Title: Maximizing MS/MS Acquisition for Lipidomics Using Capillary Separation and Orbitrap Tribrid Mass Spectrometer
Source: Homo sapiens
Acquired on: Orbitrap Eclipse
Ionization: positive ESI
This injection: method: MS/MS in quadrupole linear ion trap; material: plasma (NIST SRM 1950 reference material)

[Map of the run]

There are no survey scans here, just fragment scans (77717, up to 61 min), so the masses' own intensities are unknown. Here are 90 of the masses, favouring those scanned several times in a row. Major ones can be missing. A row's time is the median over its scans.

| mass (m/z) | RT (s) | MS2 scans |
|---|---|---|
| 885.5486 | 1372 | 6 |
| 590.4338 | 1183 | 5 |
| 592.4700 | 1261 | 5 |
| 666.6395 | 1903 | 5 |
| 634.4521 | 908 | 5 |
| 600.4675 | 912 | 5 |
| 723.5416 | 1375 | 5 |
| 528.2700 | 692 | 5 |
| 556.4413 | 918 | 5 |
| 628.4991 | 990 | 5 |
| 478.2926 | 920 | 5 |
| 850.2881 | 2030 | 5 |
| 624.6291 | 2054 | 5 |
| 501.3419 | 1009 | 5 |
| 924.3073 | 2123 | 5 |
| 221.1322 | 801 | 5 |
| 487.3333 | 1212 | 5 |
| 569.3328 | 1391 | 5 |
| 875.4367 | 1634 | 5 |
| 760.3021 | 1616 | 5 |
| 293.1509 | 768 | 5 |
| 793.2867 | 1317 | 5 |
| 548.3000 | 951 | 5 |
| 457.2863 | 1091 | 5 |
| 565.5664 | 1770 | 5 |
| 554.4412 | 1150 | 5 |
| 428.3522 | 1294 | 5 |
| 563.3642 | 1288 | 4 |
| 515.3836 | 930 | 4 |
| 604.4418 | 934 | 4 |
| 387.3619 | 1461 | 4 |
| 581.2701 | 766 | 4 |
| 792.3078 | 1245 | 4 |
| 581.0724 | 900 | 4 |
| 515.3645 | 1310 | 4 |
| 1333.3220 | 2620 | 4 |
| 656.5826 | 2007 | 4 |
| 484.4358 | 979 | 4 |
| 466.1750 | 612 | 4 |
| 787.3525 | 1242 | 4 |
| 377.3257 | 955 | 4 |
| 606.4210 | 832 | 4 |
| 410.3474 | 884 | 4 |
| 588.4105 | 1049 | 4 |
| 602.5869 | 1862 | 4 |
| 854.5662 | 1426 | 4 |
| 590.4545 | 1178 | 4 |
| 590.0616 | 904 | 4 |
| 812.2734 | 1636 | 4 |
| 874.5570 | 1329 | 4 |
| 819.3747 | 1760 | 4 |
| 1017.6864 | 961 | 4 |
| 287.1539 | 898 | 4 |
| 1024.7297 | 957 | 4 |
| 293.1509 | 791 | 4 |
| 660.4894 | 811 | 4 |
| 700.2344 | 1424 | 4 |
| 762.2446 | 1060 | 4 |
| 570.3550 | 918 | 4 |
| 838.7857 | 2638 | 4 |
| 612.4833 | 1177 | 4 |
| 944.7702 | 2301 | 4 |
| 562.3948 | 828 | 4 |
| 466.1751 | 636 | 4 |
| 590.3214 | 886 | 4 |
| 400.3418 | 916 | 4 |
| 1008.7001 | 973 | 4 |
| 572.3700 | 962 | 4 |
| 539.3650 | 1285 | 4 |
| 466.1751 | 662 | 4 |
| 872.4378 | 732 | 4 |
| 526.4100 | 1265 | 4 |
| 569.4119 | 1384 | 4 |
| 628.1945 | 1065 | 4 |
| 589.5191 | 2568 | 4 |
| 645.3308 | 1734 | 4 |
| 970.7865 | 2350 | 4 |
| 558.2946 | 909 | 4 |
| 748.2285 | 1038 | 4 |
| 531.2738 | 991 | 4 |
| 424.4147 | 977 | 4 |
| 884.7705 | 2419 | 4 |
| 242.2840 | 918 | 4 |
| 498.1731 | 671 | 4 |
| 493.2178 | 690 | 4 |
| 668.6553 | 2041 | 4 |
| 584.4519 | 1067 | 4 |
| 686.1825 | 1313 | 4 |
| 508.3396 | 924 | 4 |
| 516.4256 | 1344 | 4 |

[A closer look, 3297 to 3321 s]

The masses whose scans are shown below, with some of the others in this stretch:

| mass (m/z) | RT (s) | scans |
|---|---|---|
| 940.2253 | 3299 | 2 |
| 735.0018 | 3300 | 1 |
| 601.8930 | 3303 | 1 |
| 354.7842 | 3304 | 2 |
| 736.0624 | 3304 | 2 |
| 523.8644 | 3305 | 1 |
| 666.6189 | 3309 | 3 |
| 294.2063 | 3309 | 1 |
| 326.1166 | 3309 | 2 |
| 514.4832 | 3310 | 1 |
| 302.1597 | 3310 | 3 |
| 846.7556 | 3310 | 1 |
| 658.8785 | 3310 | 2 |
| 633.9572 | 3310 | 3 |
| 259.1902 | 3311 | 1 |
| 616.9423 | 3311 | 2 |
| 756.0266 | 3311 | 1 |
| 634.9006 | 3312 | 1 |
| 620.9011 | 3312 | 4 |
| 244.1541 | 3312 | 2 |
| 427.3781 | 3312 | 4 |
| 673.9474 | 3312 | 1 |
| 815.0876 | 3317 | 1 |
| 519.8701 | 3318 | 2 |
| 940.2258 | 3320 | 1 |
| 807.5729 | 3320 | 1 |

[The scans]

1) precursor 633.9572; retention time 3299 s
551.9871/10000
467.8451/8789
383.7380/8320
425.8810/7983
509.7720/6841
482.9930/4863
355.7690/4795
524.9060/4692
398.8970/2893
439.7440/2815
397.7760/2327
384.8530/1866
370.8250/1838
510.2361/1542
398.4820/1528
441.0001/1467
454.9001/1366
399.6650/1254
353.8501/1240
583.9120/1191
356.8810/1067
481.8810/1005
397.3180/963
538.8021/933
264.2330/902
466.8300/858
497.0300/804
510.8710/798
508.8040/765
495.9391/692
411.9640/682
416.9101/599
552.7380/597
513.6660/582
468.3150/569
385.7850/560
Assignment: Likely inorganic or metal-containing ion.

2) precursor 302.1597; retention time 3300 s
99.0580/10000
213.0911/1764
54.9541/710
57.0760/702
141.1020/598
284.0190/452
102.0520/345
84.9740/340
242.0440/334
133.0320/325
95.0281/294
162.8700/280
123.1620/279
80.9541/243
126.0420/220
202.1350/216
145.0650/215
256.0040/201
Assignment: The ion is C14H24NO6+. A better scan would help confirm this. Much of the strong signal is not assigned to this ion.

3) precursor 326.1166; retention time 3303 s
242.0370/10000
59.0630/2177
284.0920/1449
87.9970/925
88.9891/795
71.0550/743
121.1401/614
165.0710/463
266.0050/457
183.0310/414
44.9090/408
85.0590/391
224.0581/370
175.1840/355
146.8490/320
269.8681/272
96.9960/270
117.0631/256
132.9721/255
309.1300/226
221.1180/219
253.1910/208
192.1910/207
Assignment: Tentative composition C14H20N3O4S+. A better scan would help confirm this.
Annotated peaks:
- 242.0370: C12H8N3OS+

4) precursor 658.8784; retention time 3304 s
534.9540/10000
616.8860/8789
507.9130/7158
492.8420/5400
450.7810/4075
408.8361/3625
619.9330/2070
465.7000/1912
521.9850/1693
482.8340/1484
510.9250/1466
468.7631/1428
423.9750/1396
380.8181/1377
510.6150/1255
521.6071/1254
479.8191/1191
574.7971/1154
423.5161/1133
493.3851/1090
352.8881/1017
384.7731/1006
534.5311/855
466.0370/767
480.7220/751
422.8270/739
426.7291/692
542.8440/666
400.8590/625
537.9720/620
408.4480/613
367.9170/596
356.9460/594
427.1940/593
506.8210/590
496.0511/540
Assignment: Likely inorganic or metal-containing ion.

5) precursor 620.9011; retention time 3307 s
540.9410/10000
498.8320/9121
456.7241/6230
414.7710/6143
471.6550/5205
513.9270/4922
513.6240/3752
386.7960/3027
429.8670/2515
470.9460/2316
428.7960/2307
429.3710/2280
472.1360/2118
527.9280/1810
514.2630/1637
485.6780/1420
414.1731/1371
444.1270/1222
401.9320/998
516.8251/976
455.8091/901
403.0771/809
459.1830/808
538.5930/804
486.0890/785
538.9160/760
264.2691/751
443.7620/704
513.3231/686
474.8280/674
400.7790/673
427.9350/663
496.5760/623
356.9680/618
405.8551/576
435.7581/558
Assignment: Likely inorganic or metal-containing ion.

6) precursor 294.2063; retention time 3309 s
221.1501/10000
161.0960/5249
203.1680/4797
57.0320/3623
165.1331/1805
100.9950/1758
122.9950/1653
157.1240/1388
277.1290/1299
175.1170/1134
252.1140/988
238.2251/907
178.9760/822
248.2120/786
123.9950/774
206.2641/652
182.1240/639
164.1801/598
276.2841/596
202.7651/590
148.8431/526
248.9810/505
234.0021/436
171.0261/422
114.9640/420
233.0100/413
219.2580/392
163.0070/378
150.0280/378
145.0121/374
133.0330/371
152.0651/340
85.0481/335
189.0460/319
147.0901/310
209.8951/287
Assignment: Tentative composition C17H28NO3+.

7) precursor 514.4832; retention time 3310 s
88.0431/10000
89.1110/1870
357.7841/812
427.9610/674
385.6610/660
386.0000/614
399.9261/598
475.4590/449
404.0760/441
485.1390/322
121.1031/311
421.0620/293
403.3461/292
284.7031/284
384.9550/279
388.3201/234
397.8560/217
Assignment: Tentative composition C31H64NO4+. A better scan would help confirm this. Much of the strong signal is not assigned to this ion.

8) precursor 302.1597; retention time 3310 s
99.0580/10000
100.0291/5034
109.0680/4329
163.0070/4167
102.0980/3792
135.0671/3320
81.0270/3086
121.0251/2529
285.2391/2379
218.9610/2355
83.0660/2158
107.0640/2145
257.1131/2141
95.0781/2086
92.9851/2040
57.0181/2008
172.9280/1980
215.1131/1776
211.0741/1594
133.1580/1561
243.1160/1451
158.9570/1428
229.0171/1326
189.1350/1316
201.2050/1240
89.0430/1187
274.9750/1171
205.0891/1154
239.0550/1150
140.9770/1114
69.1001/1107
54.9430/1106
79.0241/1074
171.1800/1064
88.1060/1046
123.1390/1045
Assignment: The ion is C14H24NO6+. A better scan would help confirm this. Much of the strong signal is not assigned to this ion.

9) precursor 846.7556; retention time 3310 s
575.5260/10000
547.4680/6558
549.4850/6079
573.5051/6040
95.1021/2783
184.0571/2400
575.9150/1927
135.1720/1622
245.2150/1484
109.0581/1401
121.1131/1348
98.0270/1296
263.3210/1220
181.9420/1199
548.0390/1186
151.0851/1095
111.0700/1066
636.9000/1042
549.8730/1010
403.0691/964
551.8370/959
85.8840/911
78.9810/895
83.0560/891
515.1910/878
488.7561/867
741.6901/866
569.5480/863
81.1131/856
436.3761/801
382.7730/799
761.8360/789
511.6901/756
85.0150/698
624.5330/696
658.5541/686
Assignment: The ion is C53H100NO6+.

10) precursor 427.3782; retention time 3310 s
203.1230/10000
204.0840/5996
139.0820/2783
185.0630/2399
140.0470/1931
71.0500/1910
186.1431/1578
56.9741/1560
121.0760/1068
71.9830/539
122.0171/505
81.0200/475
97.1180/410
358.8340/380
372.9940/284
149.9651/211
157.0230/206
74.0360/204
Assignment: The ion is C26H51O4+. A better scan would help confirm this. Much of the strong signal is not assigned to this ion.

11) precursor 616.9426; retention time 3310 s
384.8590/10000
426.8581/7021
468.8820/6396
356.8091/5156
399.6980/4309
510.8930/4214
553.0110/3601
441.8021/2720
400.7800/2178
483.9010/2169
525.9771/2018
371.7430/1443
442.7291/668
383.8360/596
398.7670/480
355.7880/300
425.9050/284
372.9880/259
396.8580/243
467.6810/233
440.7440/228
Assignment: Likely inorganic or metal-containing ion.

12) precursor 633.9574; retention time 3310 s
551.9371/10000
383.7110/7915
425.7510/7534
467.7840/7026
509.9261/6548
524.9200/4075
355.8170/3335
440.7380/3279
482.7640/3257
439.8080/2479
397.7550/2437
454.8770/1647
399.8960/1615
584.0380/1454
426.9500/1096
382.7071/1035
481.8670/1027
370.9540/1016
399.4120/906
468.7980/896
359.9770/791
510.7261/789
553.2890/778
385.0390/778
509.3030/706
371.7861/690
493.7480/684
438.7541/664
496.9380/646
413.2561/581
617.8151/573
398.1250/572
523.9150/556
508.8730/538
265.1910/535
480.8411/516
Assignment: Likely inorganic or metal-containing ion.

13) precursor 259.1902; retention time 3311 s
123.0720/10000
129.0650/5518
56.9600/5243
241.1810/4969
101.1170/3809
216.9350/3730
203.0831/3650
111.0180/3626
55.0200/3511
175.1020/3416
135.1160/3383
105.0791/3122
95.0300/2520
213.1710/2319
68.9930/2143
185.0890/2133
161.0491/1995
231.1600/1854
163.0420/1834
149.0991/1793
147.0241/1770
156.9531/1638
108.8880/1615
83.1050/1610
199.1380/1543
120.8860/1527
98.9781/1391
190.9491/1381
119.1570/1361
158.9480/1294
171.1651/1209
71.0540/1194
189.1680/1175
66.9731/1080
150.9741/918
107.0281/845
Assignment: Formula: undetermined. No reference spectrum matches.

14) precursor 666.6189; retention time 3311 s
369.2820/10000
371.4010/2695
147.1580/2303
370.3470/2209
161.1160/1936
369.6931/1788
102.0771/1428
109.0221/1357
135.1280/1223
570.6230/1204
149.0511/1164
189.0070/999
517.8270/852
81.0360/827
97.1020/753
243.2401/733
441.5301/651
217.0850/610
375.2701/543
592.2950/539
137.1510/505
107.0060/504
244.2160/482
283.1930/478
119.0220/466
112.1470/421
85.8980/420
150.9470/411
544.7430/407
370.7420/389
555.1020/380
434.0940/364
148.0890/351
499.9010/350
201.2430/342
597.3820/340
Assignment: The ion is C45H80NO2+. A better scan would help confirm this. Much of the strong signal is not assigned to this ion.

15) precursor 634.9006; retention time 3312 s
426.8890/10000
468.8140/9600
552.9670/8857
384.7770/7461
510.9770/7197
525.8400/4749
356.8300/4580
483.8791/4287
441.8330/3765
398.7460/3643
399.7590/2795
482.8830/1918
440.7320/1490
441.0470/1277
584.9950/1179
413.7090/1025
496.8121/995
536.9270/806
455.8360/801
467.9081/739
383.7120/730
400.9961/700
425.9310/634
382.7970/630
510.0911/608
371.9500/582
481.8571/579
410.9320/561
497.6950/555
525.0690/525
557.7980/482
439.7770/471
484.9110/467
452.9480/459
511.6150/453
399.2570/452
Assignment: Likely inorganic or metal-containing ion.

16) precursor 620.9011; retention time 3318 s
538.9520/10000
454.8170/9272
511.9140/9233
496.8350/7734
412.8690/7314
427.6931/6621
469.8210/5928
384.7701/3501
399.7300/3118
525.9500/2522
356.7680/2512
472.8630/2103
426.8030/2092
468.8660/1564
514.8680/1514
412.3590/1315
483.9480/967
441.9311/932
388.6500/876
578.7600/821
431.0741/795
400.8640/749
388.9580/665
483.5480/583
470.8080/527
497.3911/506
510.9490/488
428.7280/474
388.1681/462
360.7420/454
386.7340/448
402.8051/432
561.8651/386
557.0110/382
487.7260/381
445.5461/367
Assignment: Likely inorganic or metal-containing ion.

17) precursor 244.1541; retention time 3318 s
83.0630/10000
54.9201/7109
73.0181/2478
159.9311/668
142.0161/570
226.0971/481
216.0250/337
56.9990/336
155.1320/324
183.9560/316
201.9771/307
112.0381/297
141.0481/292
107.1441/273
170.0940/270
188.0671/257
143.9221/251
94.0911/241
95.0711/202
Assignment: The ion is C12H22NO4+. A better scan would help confirm this. Much of the strong signal is not assigned to this ion.

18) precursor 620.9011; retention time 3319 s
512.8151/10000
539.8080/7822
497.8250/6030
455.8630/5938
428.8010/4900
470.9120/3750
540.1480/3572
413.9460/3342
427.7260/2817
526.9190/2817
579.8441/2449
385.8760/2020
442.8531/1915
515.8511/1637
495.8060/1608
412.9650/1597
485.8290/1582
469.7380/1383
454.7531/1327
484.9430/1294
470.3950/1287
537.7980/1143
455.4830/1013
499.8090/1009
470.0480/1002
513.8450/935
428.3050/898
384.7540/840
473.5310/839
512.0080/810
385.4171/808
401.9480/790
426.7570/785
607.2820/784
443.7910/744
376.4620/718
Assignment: Likely inorganic or metal-containing ion.

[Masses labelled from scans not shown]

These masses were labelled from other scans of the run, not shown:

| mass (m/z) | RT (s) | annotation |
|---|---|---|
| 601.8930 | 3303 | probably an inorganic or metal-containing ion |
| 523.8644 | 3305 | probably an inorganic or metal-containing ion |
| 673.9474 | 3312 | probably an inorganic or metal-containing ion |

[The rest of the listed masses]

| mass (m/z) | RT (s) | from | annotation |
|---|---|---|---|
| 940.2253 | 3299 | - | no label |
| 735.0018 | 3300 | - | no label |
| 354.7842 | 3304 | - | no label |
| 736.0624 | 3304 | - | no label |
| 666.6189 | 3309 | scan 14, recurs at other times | probably C45H80NO2+ (the spectrum may be mixed) (perhaps background, or a peak's tail) |
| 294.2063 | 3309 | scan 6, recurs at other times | tentatively C17H28NO3+ (perhaps background, or a peak's tail) |
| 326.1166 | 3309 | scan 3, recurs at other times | tentatively C14H20N3O4S+ (perhaps background, or a peak's tail) |
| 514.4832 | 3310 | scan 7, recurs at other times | tentatively C31H64NO4+ (the spectrum may be mixed) (perhaps background, or a peak's tail) |
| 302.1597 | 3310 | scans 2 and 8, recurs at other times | probably C14H24NO6+ (the spectrum may be mixed) (perhaps background, or a peak's tail) |
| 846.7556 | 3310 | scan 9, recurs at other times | probably C53H100NO6+ (perhaps background, or a peak's tail) |
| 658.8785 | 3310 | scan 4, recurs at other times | probably an inorganic or metal-containing ion (perhaps background, or a peak's tail) |
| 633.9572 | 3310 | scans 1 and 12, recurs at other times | probably an inorganic or metal-containing ion (perhaps background, or a peak's tail) |
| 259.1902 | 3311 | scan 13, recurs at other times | no label (perhaps background, or a peak's tail) |
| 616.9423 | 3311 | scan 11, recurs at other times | probably an inorganic or metal-containing ion (perhaps background, or a peak's tail) |
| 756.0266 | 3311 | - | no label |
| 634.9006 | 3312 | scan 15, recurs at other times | probably an inorganic or metal-containing ion (perhaps background, or a peak's tail) |
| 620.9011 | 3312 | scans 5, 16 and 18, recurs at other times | probably an inorganic or metal-containing ion (perhaps background, or a peak's tail) |
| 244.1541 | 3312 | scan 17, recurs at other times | probably C12H22NO4+ (the spectrum may be mixed) (perhaps background, or a peak's tail) |
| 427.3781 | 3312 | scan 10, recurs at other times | probably C26H51O4+ (the spectrum may be mixed) (perhaps background, or a peak's tail) |
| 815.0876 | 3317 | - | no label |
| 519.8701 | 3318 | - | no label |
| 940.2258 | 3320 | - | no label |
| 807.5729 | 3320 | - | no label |